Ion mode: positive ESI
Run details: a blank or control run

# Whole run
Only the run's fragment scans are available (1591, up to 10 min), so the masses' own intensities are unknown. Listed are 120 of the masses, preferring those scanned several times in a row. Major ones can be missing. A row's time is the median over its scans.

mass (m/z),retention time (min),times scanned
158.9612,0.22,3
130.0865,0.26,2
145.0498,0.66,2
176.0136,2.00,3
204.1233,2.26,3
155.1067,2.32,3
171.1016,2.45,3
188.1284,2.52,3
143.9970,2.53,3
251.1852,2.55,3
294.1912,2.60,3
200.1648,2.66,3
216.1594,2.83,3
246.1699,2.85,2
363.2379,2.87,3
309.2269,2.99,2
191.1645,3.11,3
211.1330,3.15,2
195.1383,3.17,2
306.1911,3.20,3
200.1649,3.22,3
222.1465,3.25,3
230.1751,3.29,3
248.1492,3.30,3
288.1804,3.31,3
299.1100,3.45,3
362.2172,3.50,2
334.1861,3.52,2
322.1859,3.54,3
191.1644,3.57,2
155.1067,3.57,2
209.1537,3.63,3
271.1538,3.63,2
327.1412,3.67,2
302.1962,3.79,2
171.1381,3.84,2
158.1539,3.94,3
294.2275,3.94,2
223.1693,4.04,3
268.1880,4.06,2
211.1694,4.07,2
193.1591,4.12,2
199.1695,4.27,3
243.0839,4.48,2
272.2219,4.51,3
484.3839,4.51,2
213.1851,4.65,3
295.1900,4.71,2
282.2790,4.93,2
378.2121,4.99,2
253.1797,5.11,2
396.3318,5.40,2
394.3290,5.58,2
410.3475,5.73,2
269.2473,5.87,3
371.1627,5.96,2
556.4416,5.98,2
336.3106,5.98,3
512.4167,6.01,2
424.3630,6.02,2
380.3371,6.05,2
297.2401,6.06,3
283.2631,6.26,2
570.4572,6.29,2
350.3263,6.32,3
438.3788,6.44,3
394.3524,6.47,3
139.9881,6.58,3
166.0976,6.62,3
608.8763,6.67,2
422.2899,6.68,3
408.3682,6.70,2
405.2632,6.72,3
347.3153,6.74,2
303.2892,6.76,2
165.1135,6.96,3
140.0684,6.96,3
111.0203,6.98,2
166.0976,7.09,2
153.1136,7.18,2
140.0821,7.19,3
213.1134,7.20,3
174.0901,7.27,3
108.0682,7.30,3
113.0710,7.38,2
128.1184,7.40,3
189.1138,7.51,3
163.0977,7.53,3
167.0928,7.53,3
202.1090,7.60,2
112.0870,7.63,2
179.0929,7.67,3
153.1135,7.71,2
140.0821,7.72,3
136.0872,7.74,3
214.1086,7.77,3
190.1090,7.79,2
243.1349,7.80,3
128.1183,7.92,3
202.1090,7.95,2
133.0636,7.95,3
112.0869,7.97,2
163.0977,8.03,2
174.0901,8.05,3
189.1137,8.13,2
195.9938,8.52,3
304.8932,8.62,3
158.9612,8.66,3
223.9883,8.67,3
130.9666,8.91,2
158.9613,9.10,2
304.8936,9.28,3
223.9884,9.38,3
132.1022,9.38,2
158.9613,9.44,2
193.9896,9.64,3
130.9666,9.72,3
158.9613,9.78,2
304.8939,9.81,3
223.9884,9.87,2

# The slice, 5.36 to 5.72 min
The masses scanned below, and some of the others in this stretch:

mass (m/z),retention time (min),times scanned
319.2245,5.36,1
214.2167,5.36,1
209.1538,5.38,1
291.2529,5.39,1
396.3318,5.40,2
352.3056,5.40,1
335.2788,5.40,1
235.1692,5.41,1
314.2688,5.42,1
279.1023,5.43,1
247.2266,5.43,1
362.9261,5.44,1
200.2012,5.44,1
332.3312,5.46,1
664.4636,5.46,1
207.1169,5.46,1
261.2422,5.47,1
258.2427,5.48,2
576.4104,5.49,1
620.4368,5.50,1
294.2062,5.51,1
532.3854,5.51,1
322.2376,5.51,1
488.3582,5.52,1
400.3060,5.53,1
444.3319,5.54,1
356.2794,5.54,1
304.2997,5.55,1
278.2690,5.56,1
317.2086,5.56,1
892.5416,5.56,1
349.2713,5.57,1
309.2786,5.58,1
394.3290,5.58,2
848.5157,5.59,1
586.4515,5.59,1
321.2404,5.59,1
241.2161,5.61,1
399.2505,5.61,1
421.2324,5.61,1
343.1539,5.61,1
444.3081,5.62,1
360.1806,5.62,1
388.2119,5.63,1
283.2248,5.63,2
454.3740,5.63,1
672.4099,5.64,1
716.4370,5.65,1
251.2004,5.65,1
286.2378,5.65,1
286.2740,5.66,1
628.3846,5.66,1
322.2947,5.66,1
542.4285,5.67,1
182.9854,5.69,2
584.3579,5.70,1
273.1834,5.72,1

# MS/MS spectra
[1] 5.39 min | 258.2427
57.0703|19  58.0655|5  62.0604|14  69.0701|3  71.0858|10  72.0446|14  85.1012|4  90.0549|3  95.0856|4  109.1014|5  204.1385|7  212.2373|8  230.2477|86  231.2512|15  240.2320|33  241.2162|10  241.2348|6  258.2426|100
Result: Likely formula C15H31NO2 ([M+H]+, ion C15H32NO2+). (p = 0.91). Likely class: Carboxylic acids and derivatives.
Assigned peaks:
- 57.0703 C4H9+
- 58.0655 C3H8N+
- 62.0604 C2H8NO+
- 71.0858 C5H11+
- 72.0446 C3H6NO+
- 85.1012 C6H13+
- 95.0856 C7H11+
- 109.1014 C8H13+
- 212.2373 C14H30N+ loss of CH2O2
- 230.2477 C14H32NO+ loss of CO
- 240.2320 C15H30NO+ loss of H2O
- 241.2162 C15H29O2+ loss of NH3
- 258.2426 C15H32NO2+ (precursor)
Candidates for C15H31NO2 [M+H]+, with the chance of each:
- CCCCCCCCCCCCN(C=O)CCO (in silico) (0.20)
- not listed (0.80)

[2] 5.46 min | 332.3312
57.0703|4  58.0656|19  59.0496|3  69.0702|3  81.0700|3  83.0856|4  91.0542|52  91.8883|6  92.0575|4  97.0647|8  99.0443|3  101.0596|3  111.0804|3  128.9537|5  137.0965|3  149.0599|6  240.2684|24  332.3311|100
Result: Ion formula C23H42N+; adduct and structure open. (p = 1.00). Likely class: Benzene and substituted derivatives.
Assigned peaks:
- 57.0703 C4H9+
- 58.0656 C3H8N+
- 69.0702 C5H9+
- 81.0700 C6H9+
- 83.0856 C6H11+
- 91.0542 C7H7+
- 240.2684 C16H34N+ loss of C7H8
- 332.3311 C23H42N+ (precursor)

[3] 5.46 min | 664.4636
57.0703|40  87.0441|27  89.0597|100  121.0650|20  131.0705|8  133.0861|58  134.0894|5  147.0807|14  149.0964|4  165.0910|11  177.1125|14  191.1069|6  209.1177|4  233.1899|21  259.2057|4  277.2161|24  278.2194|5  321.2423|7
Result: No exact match. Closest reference: Nonoxynol-9, CCCCCCCCCc1ccc(OCCOCCOCCOCCOCCOCCOCCOCCOCCO)cc1 ([M+NH4]+ 634.4525), shifted by +30.0106 (+CH2O). 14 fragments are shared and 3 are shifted. Ion C34H66NO11+, neutral C34H62O11. The link is tentative.
Assigned peaks:
- 57.0703 C4H9+
- 87.0441 C4H7O2+
- 89.0597 C4H9O2+
- 121.0650 C8H9O+
- 131.0705 C6H11O3+
- 133.0861 C6H13O3+
- 147.0807 C10H11O+
- 149.0964 C10H13O+
- 165.0910 C10H13O2+
- 177.1125 C8H17O4+
- 191.1069 C12H15O2+
- 209.1177 C12H17O3+
- 277.2161 C18H29O2+
- 321.2423 C20H33O3+

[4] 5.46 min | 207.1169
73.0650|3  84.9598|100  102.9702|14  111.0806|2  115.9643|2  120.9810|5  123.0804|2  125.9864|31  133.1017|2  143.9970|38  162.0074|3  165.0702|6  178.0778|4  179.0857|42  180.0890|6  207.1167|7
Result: Tentative composition C16H15+. Possibly formed in the source. Some main peaks are unassigned, so the spectrum may be mixed.

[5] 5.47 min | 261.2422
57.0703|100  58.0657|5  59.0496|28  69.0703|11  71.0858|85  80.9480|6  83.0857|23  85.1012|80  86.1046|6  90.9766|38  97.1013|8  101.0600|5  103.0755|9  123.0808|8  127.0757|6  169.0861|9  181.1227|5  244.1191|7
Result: Likely formula C15H32O3 ([M+H]+, ion C15H33O3+). (p = 0.90).
Assigned peaks:
- 57.0703 C4H9+
- 59.0496 C3H7O+
- 69.0703 C5H9+
- 71.0858 C5H11+
- 83.0857 C6H11+
- 85.1012 C6H13+
- 97.1013 C7H13+
- 101.0600 C5H9O2+
- 103.0755 C5H11O2+

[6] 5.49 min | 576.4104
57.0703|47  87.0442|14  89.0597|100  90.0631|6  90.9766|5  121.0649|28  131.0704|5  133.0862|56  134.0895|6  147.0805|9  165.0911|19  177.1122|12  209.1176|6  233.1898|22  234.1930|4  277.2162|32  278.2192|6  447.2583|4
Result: [M+NH4]+ of C30H54O9; best candidate, uncertain: Anapoe-X-114, CC(C)(C)CC(C)(C)c1ccc(OCCOCCOCCOCCOCCOCCOCCOCCO)cc1. (p = 0.52).
Assigned peaks:
- 57.0703 C4H9+
- 87.0442 C4H7O2+
- 89.0597 C4H9O2+
- 121.0649 C8H9O+
- 131.0704 C6H11O3+
- 133.0862 C6H13O3+
- 147.0805 C10H11O+
- 165.0911 C10H13O2+
- 177.1122 C8H17O4+
- 209.1176 C12H17O3+
- 233.1898 C16H25O+
- 277.2162 C18H29O2+
- 447.2583 C22H39O9+
Candidates for C30H54O9 [M+NH4]+, with the chance of each:
- Anapoe-X-114, CC(C)(C)CC(C)(C)c1ccc(OCCOCCOCCOCCOCCOCCOCCOCCO)cc1 (0.52)
- CCCCCCCCc1ccc(OCCOCCOCCOCCOCCOCCOCCOCCO)cc1 (0.11)
- not listed (0.37)

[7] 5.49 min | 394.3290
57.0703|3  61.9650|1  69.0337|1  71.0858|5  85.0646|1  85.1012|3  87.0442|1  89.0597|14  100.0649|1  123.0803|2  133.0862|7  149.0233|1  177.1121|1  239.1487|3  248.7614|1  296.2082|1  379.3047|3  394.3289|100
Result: Ion formula C22H45NNaO3+; adduct and structure open. This ion alone may not settle the call. (p = 0.90).
Assigned peaks:
- 57.0703 C4H9+
- 69.0337 C4H5O+
- 71.0858 C5H11+
- 85.0646 C5H9O+
- 85.1012 C6H13+
- 87.0442 C4H7O2+
- 123.0803 C8H11O+
- 394.3289 C22H45NNaO3+ (precursor)

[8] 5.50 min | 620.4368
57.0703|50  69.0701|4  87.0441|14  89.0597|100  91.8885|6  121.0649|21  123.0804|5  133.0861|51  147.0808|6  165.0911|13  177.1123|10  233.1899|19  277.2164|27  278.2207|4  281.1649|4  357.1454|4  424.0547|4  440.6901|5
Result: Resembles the [M+NH4]+ spectrum of Nonoxynol-9 (CCCCCCCCCc1ccc(OCCOCCOCCOCCOCCOCCOCCOCCOCCO)cc1, m/z 634.4525); the precursor differs by -CH2. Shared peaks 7, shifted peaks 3. That gives C32H58O10 ([M+NH4]+). The formula is firmer than the structure.
Assigned peaks:
- 57.0703 C4H9+
- 87.0441 C4H7O2+
- 89.0597 C4H9O2+
- 121.0649 C8H9O+
- 133.0861 C6H13O3+
- 147.0808 C10H11O+
- 165.0911 C10H13O2+
- 177.1123 C8H17O4+
- 233.1899 C16H25O+
- 277.2164 C18H29O2+

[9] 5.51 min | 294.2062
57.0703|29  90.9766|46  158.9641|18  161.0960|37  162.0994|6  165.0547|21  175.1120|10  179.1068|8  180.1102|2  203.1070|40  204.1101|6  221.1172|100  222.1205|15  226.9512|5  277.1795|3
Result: Ion formula C17H28NO3+; adduct and structure open. (p = 1.00).
Assigned peaks:
- 57.0703 C4H9+
- 161.0960 C11H13O+
- 165.0547 C9H9O3+
- 175.1120 C12H15O+
- 179.1068 C11H15O2+
- 221.1172 C13H17O3+ loss of C4H11N

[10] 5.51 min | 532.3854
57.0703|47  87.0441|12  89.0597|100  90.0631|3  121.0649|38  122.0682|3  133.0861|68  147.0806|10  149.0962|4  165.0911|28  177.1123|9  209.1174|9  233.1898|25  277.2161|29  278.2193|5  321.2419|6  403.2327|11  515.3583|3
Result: Likely CC(C)(C)CC(C)(C)c1ccc(OCCOCCOCCOCCOCCOCCOCCO)cc1 (C28H50O8, [M+NH4]+). (p = 0.77). Likely class: Benzene and substituted derivatives.
Assigned peaks:
- 57.0703 C4H9+ (piece *C(C)(C)C)
- 87.0441 C4H7O2+
- 121.0649 C8H9O+
- 147.0806 C10H11O+
- 149.0962 C10H13O+
- 165.0911 C10H13O2+
- 209.1174 C12H17O3+
- 233.1898 C16H25O+ (piece *CCOc1ccc(C(C)(C)CC(C)(C)C)cc1)
- 277.2161 C18H29O2+ (piece *CCOCCOc1ccc(C(C)(C)CC(C)(C)C)cc1)
- 403.2327 C20H35O8+ (piece *c1ccc(OCCOCCOCCOCCOCCOCCOCCO)cc1)
Candidates for C28H50O8 [M+NH4]+, with the chance of each:
- CC(C)(C)CC(C)(C)c1ccc(OCCOCCOCCOCCOCCOCCOCCO)cc1 (0.77)
- not listed (0.23)

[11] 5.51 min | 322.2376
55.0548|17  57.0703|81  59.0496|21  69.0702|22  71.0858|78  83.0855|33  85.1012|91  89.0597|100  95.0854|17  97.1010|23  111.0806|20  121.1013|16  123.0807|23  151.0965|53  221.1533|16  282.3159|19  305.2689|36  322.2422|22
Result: Likely formula C19H28O3 ([M+NH4]+, ion C19H32NO3+). (p = 0.85).
Assigned peaks:
- 55.0548 C4H7+
- 57.0703 C4H9+
- 59.0496 C3H7O+
- 69.0702 C5H9+
- 71.0858 C5H11+
- 83.0855 C6H11+
- 85.1012 C6H13+
- 95.0854 C7H11+
- 97.1010 C7H13+
- 111.0806 C7H11O+
- 121.1013 C9H13+
- 123.0807 C8H11O+
- 221.1533 C14H21O2+

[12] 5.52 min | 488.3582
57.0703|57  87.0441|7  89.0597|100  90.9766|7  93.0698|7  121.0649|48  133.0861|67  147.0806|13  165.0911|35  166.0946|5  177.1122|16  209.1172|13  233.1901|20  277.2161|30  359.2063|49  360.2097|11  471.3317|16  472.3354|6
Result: Likely CC(C)(C)CC(C)(C)c1ccc(OCCOCCOCCOCCOCCOCCO)cc1 (C26H46O7, [M+NH4]+). (p = 0.77). Likely class: Benzene and substituted derivatives.
Assigned peaks:
- 57.0703 C4H9+ (piece *C(C)(C)C)
- 87.0441 C4H7O2+
- 93.0698 C7H9+
- 121.0649 C8H9O+
- 147.0806 C10H11O+
- 165.0911 C10H13O2+
- 209.1172 C12H17O3+
- 233.1901 C16H25O+ (piece *CCOc1ccc(C(C)(C)CC(C)(C)C)cc1)
- 359.2063 C18H31O7+ (piece *c1ccc(OCCOCCOCCOCCOCCOCCO)cc1)
- 471.3317 C26H47O7+ loss of NH3
Candidates for C26H46O7 [M+NH4]+, with the chance of each:
- CC(C)(C)CC(C)(C)c1ccc(OCCOCCOCCOCCOCCOCCO)cc1 (0.77)
- not listed (0.23)

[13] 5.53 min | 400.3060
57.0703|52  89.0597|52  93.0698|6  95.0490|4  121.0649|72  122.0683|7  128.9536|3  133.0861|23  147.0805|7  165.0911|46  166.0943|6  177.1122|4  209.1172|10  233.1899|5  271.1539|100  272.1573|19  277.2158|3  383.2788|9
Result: Likely Triton X-45(n=4), CC(C)(C)CC(C)(C)c1ccc(OCCOCCOCCOCCO)cc1 (C22H38O5, [M+NH4]+). (p = 0.79). Likely class: Benzene and substituted derivatives.
Assigned peaks:
- 57.0703 C4H9+ (piece *C(C)(C)C)
- 93.0698 C7H9+
- 121.0649 C8H9O+
- 147.0805 C10H11O+
- 165.0911 C10H13O2+
- 209.1172 C12H17O3+
- 271.1539 C14H23O5+ (piece *c1ccc(OCCOCCOCCOCCO)cc1)
- 383.2788 C22H39O5+ loss of NH3
Candidates for C22H38O5 [M+NH4]+, with the chance of each:
- Triton X-45(n=4), CC(C)(C)CC(C)(C)c1ccc(OCCOCCOCCOCCO)cc1 (0.79)
- not listed (0.21)

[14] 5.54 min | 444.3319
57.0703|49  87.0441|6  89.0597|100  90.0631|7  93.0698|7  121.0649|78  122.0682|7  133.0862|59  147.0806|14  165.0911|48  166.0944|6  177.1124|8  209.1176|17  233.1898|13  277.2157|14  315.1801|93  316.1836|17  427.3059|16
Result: Likely CC(C)(C)CC(C)(C)c1ccc(OCCOCCOCCOCCOCCO)cc1 (C24H42O6, [M+NH4]+). (p = 0.76). Likely class: Benzene and substituted derivatives.
Assigned peaks:
- 57.0703 C4H9+ (piece *C(C)(C)C)
- 87.0441 C4H7O2+
- 93.0698 C7H9+
- 121.0649 C8H9O+
- 147.0806 C10H11O+
- 165.0911 C10H13O2+
- 209.1176 C12H17O3+
- 233.1898 C16H25O+ (piece *CCOc1ccc(C(C)(C)CC(C)(C)C)cc1)
- 315.1801 C16H27O6+ (piece *c1ccc(OCCOCCOCCOCCOCCO)cc1)
- 427.3059 C24H43O6+ loss of NH3
Candidates for C24H42O6 [M+NH4]+, with the chance of each:
- CC(C)(C)CC(C)(C)c1ccc(OCCOCCOCCOCCOCCO)cc1 (0.76)
- not listed (0.24)

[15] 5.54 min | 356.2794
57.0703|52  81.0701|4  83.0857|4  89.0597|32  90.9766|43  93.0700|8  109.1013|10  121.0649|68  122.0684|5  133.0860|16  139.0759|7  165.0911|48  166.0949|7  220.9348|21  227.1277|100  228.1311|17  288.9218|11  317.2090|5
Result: [M+NH4]+ of C20H34O4; best candidate, uncertain: CC(C)(C)CC(C)(C)c1ccc(OCCOCCOCCO)cc1. (p = 0.70).
Assigned peaks:
- 57.0703 C4H9+
- 81.0701 C6H9+
- 83.0857 C6H11+
- 93.0700 C7H9+
- 109.1013 C8H13+
- 121.0649 C8H9O+
- 139.0759 C8H11O2+
- 165.0911 C10H13O2+
- 227.1277 C12H19O4+
Candidates for C20H34O4 [M+NH4]+, with the chance of each:
- CC(C)(C)CC(C)(C)c1ccc(OCCOCCOCCO)cc1 (0.70)
- not listed (0.30)

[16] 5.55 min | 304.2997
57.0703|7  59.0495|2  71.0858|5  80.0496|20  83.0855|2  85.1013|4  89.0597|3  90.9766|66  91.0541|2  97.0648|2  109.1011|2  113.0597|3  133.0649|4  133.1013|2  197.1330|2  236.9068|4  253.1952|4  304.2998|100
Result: Ion formula C21H38N+; adduct and structure open. A better scan would help confirm this.

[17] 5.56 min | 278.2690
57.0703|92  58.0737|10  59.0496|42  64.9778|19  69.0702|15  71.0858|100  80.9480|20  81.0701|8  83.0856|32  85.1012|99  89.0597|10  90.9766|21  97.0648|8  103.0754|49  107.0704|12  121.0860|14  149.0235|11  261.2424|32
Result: Likely formula C15H32O3 ([M+NH4]+, ion C15H36NO3+). (p = 0.96). Likely class: Organooxygen compounds.
Assigned peaks:
- 57.0703 C4H9+
- 59.0496 C3H7O+
- 69.0702 C5H9+
- 71.0858 C5H11+
- 81.0701 C6H9+
- 83.0856 C6H11+
- 85.1012 C6H13+
- 97.0648 C6H9O+
- 103.0754 C5H11O2+
- 107.0704 C4H11O3+
- 121.0860 C5H13O3+
- 261.2424 C15H33O3+ loss of NH3
Candidates for C15H32O3 [M+NH4]+, with the chance of each:
- 1-[2-(2-methoxyethoxy)ethoxy]decane, CCCCCCCCCCOCCOCCOC (0.15)
- not listed (0.85)

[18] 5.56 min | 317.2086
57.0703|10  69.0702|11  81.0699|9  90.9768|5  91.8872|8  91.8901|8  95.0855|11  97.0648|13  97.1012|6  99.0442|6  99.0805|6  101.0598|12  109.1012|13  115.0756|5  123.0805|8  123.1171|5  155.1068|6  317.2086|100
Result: Tentative composition C18H30NaO3+. A better scan would help confirm this. (p = 0.87).
Assigned peaks:
- 57.0703 C4H9+
- 69.0702 C5H9+
- 81.0699 C6H9+
- 95.0855 C7H11+
- 97.0648 C6H9O+
- 97.1012 C7H13+
- 99.0442 C5H7O2+
- 99.0805 C6H11O+
- 101.0598 C5H9O2+
- 109.1012 C8H13+
- 115.0756 C6H11O2+
- 123.0805 C8H11O+
- 123.1171 C9H15+
- 155.1068 C9H15O2+
- 317.2086 C18H30NaO3+ (precursor)
Candidates for C18H30O3 [M+Na]+, with the chance of each:
- 8-(5-hexylfuran-2-yl)octanoic acid, CCCCCCc1ccc(CCCCCCCC(=O)O)o1 (0.18)
- 10-(5-butylfuran-2-yl)decanoic acid, CCCCc1ccc(CCCCCCCCCC(=O)O)o1 (0.04)
- 5-pentyl-2-furannonanoic acid, CCCCCc1ccc(CCCCCCCCC(=O)O)o1 (0.03)
- not listed (0.75)

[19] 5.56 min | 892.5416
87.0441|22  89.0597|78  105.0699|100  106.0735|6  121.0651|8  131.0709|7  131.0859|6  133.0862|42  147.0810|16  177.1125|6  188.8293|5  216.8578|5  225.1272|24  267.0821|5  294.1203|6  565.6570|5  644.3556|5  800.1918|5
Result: Likely formula C48H74O14 ([M+NH4]+, ion C48H78NO14+). (p = 0.93). Likely class: Benzene and substituted derivatives.
Assigned peaks:
- 87.0441 C4H7O2+
- 105.0699 C8H9+
- 121.0651 C8H9O+
- 131.0709 C6H11O3+
- 131.0859 C10H11+
- 147.0810 C10H11O+
- 225.1272 C16H17O+

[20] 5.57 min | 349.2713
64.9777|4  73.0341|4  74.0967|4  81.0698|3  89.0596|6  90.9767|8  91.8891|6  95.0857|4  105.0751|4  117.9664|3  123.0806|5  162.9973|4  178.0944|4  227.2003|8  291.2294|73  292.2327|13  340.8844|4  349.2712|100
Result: Low-mass fragments fit 123.0806 C8H11O+, 95.0857 C7H11+, 89.0596 C4H9O2+, 74.0967 C4H12N+.

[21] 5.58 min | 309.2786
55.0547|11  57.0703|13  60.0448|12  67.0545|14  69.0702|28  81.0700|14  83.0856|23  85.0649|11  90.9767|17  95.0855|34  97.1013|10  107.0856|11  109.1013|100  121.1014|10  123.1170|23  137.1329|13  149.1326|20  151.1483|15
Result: Ion formula C20H37O2+; adduct and structure open. (p = 1.00).
Assigned peaks:
- 55.0547 C4H7+
- 57.0703 C4H9+
- 67.0545 C5H7+
- 69.0702 C5H9+
- 81.0700 C6H9+
- 83.0856 C6H11+
- 85.0649 C5H9O+
- 95.0855 C7H11+
- 97.1013 C7H13+
- 107.0856 C8H11+
- 109.1013 C8H13+
- 121.1014 C9H13+
- 123.1170 C9H15+
- 137.1329 C10H17+
- 149.1326 C11H17+
- 151.1483 C11H19+

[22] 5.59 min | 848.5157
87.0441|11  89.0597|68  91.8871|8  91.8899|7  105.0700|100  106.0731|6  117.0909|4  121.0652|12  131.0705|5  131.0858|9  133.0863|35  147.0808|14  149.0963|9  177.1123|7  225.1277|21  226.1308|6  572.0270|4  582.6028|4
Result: Likely formula C46H70O13 ([M+NH4]+, ion C46H74NO13+). (p = 0.70).
Assigned peaks:
- 87.0441 C4H7O2+
- 105.0700 C8H9+
- 117.0909 C6H13O2+
- 121.0652 C8H9O+
- 131.0705 C6H11O3+
- 131.0858 C10H11+
- 147.0808 C10H11O+
- 149.0963 C10H13O+
- 225.1277 C16H17O+
Candidates for C46H70O13 [M+NH4]+, with the chance of each:
- CC(OCCOCCOCCOCCOCCOCCOCCOCCOCCOCCOCCOCCOc1ccc(C(C)c2ccccc2)cc1)c1ccccc1 (in silico) (0.11)
- not listed (0.89)

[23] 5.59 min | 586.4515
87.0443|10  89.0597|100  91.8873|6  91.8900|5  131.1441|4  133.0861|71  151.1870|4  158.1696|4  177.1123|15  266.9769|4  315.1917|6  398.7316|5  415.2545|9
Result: Likely formula C29H60O10 ([M+NH4]+, ion C29H64NO10+). (p = 0.95). Likely class: Organooxygen compounds.
Assigned peaks:
- 87.0443 C4H7O2+
- 89.0597 C4H9O2+
- 133.0861 C6H13O3+
- 177.1123 C8H17O4+
- 415.2545 C18H39O10+
Candidates for C29H60O10 [M+NH4]+, with the chance of each:
- CCCCCCCCCCCOCCOCCOCCOCCOCCOCCOCCOCCOCCO (0.17)
- CCCCCCCCCC(C)OCCOCCOCCOCCOCCOCCOCCOCCOCCO (in silico) (0.05)
- not listed (0.78)

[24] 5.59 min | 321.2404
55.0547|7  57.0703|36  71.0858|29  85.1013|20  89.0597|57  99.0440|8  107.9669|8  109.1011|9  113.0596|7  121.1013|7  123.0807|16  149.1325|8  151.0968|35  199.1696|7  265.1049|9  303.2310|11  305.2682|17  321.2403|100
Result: Tentative composition C18H34NaO3+. This ion alone may not settle the call. (p = 0.81).
Assigned peaks:
- 55.0547 C4H7+
- 57.0703 C4H9+
- 71.0858 C5H11+
- 85.1013 C6H13+
- 99.0440 C5H7O2+
- 109.1011 C8H13+
- 113.0596 C6H9O2+
- 121.1013 C9H13+
- 123.0807 C8H11O+
- 149.1325 C11H17+
- 199.1696 C12H23O2+
- 303.2310 C18H32NaO2+ loss of H2O
- 321.2403 C18H34NaO3+ (precursor)

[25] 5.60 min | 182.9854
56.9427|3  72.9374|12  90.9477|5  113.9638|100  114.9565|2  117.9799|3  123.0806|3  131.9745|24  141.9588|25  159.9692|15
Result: Reads as inorganic or metal-containing ion. (p = 0.80)

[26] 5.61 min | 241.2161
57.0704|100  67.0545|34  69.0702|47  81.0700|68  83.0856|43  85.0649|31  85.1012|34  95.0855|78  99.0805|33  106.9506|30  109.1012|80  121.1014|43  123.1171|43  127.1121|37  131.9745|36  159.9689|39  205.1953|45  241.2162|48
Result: Ion formula C15H29O2+; adduct and structure open. (p = 0.99).
Assigned peaks:
- 57.0704 C4H9+
- 67.0545 C5H7+
- 69.0702 C5H9+
- 81.0700 C6H9+
- 83.0856 C6H11+
- 85.0649 C5H9O+
- 85.1012 C6H13+
- 95.0855 C7H11+
- 99.0805 C6H11O+
- 109.1012 C8H13+
- 121.1014 C9H13+
- 123.1171 C9H15+
- 127.1121 C8H15O+
- 205.1953 C15H25+ loss of 2 H2O
- 241.2162 C15H29O2+ (precursor)

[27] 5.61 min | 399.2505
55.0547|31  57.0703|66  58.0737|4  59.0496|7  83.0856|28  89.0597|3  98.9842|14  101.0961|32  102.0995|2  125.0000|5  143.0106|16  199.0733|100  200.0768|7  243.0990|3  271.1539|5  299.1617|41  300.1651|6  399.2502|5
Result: C18H39O7P, seen as [M+H]+; assigned to Tri(butoxyethyl)phosphate, CCCCOCCOP(=O)(OCCOCCCC)OCCOCCCC. (p = 0.97). Likely class: Organic phosphoric acids and derivatives.
Assigned peaks:
- 55.0547 C4H7+
- 57.0703 C4H9+ (piece *CCCC)
- 59.0496 C3H7O+
- 83.0856 C6H11+
- 98.9842 H4O4P+
- 101.0961 C6H13O+ (piece *CCOCCCC)
- 125.0000 C2H6O4P+
- 143.0106 C2H8O5P+
- 199.0733 C6H16O5P+
- 299.1617 C12H28O6P+ (piece *OP(=O)(OCCOCCCC)OCCOCCCC)
- 399.2502 C18H40O7P+ (precursor)
Candidates for C18H39O7P [M+H]+, with the chance of each:
- Tri(butoxyethyl)phosphate, CCCCOCCOP(=O)(OCCOCCCC)OCCOCCCC (0.97)
- not listed (0.03)

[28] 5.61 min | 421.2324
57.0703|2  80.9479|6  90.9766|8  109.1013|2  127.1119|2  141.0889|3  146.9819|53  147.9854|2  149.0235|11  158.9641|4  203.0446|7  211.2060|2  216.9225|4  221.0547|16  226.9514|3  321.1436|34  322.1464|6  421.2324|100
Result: Elutes with scan 27, and the two masses fit one molecule, C18H39O7P, as [M+H]+ there and [M+Na]+ here. That would make the ion C18H39NaO7P+.
Assigned peaks:
- 57.0703 C4H9+
- 127.1119 C8H15O+
- 141.0889 C6H14NaO2+
- 146.9819 C2H5NaO4P+
- 203.0446 C6H13NaO4P+
- 211.2060 C14H27O+
- 221.0547 C6H15NaO5P+
- 321.1436 C12H27NaO6P+
- 421.2324 C18H39NaO7P+ (precursor)
Candidates for C18H39O7P [M+Na]+, with the chance of each:
- Tri(butoxyethyl)phosphate, CCCCOCCOP(=O)(OCCOCCCC)OCCOCCCC (0.16)
- not listed (0.84)

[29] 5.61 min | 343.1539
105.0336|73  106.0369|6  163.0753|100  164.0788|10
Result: [M+H]+ of C20H22O5; best candidate, uncertain: Di(propylene glycol) dibenzoate, CC(COCC(C)OC(=O)c1ccccc1)OC(=O)c1ccccc1. (p = 0.61). Likely class: Benzene and substituted derivatives.
Assigned peaks:
- 105.0336 C7H5O+
- 163.0753 C10H11O2+
Candidates for C20H22O5 [M+H]+, with the chance of each:
- Di(propylene glycol) dibenzoate, CC(COCC(C)OC(=O)c1ccccc1)OC(=O)c1ccccc1 (0.61)
- 2-(2-benzoyloxypropoxy)propyl benzoate, CC(COC(=O)c1ccccc1)OCC(C)OC(=O)c1ccccc1 (0.11)
- 3-(3-benzoyloxypropoxy)propyl benzoate, O=C(OCCCOCCCOC(=O)c1ccccc1)c1ccccc1 (0.10)
- 2-(1-benzoyloxypropan-2-yloxy)propyl benzoate, CC(COC(=O)c1ccccc1)OC(C)COC(=O)c1ccccc1 (0.09)
- not listed (0.09)

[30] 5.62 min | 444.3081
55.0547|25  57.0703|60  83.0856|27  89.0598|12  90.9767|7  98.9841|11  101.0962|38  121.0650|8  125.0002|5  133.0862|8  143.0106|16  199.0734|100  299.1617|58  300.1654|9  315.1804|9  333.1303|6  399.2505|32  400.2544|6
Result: Likely formula C20H43O7P ([M+NH4]+, ion C20H47NO7P+). (p = 0.86).
Assigned peaks:
- 55.0547 C4H7+
- 57.0703 C4H9+
- 83.0856 C6H11+
- 89.0598 C4H9O2+
- 98.9841 H4O4P+
- 101.0962 C6H13O+
- 121.0650 C8H9O+
- 125.0002 C2H6O4P+
- 133.0862 C6H13O3+
- 143.0106 C2H8O5P+
- 199.0734 C6H16O5P+
- 299.1617 C12H28O6P+
- 399.2505 C18H40O7P+ loss of C2H7N

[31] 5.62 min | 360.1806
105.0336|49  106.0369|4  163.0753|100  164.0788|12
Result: Elutes with scan 29, and together they fit one molecule, C20H22O5, as [M+H]+ there and [M+NH4]+ here. [M+NH4]+ of C20H22O5; best candidate, uncertain: Di(propylene glycol) dibenzoate, CC(COCC(C)OC(=O)c1ccccc1)OC(=O)c1ccccc1. (p = 0.63). Likely class: Benzene and substituted derivatives.
Assigned peaks:
- 105.0336 C7H5O+
- 163.0753 C10H11O2+
Candidates for C20H22O5 [M+NH4]+, with the chance of each:
- Di(propylene glycol) dibenzoate, CC(COCC(C)OC(=O)c1ccccc1)OC(=O)c1ccccc1 (0.63)
- 2-(2-benzoyloxypropoxy)propyl benzoate, CC(COC(=O)c1ccccc1)OCC(C)OC(=O)c1ccccc1 (0.14)
- 2-(1-benzoyloxypropan-2-yloxy)propyl benzoate, CC(COC(=O)c1ccccc1)OC(C)COC(=O)c1ccccc1 (0.06)
- 3-(3-benzoyloxypropoxy)propyl benzoate, O=C(OCCCOCCCOC(=O)c1ccccc1)c1ccccc1 (0.04)
- not listed (0.13)

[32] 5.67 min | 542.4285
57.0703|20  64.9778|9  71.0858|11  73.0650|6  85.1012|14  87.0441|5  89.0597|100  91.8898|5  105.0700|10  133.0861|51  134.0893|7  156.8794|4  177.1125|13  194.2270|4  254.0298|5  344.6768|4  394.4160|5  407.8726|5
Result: [M+NH4]+ of C27H56O9; a weak lead is CCCCCCCCCCCOCCOCCOCCOCCOCCOCCOCCOCCO or something close to it. (p = 0.57). Likely class: Organooxygen compounds.
Assigned peaks:
- 57.0703 C4H9+
- 71.0858 C5H11+
- 73.0650 C4H9O+
- 85.1012 C6H13+
- 87.0441 C4H7O2+
- 89.0597 C4H9O2+
- 105.0700 C8H9+
- 133.0861 C6H13O3+
- 177.1125 C8H17O4+

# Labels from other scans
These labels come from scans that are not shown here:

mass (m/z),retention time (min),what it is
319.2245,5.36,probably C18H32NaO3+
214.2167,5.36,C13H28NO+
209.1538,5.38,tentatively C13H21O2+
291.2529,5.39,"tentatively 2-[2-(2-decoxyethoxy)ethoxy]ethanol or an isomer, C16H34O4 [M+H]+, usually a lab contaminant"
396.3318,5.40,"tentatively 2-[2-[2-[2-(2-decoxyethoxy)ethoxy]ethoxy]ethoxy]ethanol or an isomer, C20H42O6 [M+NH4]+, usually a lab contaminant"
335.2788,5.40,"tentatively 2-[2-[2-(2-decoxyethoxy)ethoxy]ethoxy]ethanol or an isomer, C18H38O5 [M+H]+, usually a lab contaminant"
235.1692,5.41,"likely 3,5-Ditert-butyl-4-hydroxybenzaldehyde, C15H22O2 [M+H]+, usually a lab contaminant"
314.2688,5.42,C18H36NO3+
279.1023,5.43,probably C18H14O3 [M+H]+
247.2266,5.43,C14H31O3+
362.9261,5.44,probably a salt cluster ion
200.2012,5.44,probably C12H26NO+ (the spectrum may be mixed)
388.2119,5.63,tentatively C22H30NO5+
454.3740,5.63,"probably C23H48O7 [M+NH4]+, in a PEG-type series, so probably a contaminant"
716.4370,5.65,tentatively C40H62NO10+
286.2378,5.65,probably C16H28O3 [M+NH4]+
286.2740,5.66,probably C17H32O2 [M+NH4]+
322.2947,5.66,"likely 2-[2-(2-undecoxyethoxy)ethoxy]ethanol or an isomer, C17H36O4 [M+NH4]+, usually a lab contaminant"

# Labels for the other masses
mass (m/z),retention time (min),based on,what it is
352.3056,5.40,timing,"probably [M+NH4]+ of the molecule that gives 335.2788 (C18H38O5), usually a lab contaminant"
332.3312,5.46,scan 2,C23H42N+
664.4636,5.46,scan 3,"probably C34H62O11 [M+NH4]+, in a PEG-type series, so probably a contaminant"
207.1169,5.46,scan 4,tentatively C16H15+ (the spectrum may be mixed)
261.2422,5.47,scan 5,probably C15H32O3 [M+H]+
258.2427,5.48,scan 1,probably C15H31NO2 [M+H]+
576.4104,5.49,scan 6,"tentatively Anapoe-X-114, C30H54O9 [M+NH4]+, usually a lab contaminant"
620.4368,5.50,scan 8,"probably C32H58O10 [M+NH4]+, in a PEG-type series, so probably a contaminant"
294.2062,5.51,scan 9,C17H28NO3+
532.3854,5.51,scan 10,"likely CC(C)(C)CC(C)(C)c1ccc(OCCOCCOCCOCCOCCOCCOCCO)cc1, C28H50O8 [M+NH4]+, usually a lab contaminant"
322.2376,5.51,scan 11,probably C19H28O3 [M+NH4]+
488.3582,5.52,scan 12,"likely CC(C)(C)CC(C)(C)c1ccc(OCCOCCOCCOCCOCCOCCO)cc1, C26H46O7 [M+NH4]+, usually a lab contaminant"
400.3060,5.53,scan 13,"likely Triton X-45(n=4), C22H38O5 [M+NH4]+, usually a lab contaminant"
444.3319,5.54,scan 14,"likely CC(C)(C)CC(C)(C)c1ccc(OCCOCCOCCOCCOCCO)cc1, C24H42O6 [M+NH4]+, usually a lab contaminant"
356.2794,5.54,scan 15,"tentatively CC(C)(C)CC(C)(C)c1ccc(OCCOCCOCCO)cc1, C20H34O4 [M+NH4]+, usually a lab contaminant"
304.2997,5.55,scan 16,probably C21H38N+
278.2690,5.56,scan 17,"probably C15H32O3 [M+NH4]+, in a PEG-type series, so probably a contaminant"
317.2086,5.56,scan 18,tentatively C18H30NaO3+
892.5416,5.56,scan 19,probably C48H74O14 [M+NH4]+
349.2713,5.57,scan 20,unknown
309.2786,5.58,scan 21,C20H37O2+
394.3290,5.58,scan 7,probably C22H45NNaO3+
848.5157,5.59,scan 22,probably C46H70O13 [M+NH4]+
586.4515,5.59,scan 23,probably C29H60O10 [M+NH4]+
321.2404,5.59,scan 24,tentatively C18H34NaO3+
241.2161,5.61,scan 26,C15H29O2+
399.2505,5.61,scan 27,"Tri(butoxyethyl)phosphate, C18H39O7P [M+H]+, usually a lab contaminant"
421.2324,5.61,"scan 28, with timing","probably [M+Na]+ of the molecule that gives 399.2505 (Tri(butoxyethyl)phosphate), usually a lab contaminant"
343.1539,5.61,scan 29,"tentatively Di(propylene glycol) dibenzoate, C20H22O5 [M+H]+, usually a lab contaminant"
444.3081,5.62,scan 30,probably C20H43O7P [M+NH4]+
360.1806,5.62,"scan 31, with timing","probably [M+NH4]+ of the molecule that gives 343.1539 (tentatively Di(propylene glycol) dibenzoate), usually a lab contaminant"
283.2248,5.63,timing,"probably [M+Na]+ of the molecule that gives 278.2690 (C15H32O3), in a PEG-type series, so probably a contaminant"
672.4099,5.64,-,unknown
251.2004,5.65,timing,probably [M+H-H2O]+ of the molecule that gives 286.2378 (C16H28O3)
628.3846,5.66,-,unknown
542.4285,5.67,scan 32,"tentatively CCCCCCCCCCCOCCOCCOCCOCCOCCOCCOCCOCCO or an isomer, C27H56O9 [M+NH4]+, usually a lab contaminant"
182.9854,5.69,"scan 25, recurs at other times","probably an inorganic or metal-containing ion (perhaps background, or a peak's tail)"
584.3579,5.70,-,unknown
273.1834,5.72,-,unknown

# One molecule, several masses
- At 5.40 min, 2 masses probably come from one molecule, tentatively 2-[2-[2-(2-decoxyethoxy)ethoxy]ethoxy]ethanol or an isomer (C18H38O5), usually a lab contaminant: 335.2788 [M+H]+ and 352.3056 [M+NH4]+.
- At 5.56 min, 2 masses probably come from one molecule, C15H32O3, in a PEG-type series, so probably a contaminant: 278.2690 [M+NH4]+ and 283.2248 [M+Na]+.
- At 5.61 min, 2 masses probably come from one molecule, Tri(butoxyethyl)phosphate (C18H39O7P), usually a lab contaminant: 399.2505 [M+H]+ and 421.2324 [M+Na]+.
- At 5.61 min, 2 masses probably come from one molecule, tentatively Di(propylene glycol) dibenzoate (C20H22O5), usually a lab contaminant: 343.1539 [M+H]+ and 360.1806 [M+NH4]+.
- At 5.65 min, 2 masses probably come from one molecule, C16H28O3: 286.2378 [M+NH4]+ and 251.2004 [M+H-H2O]+.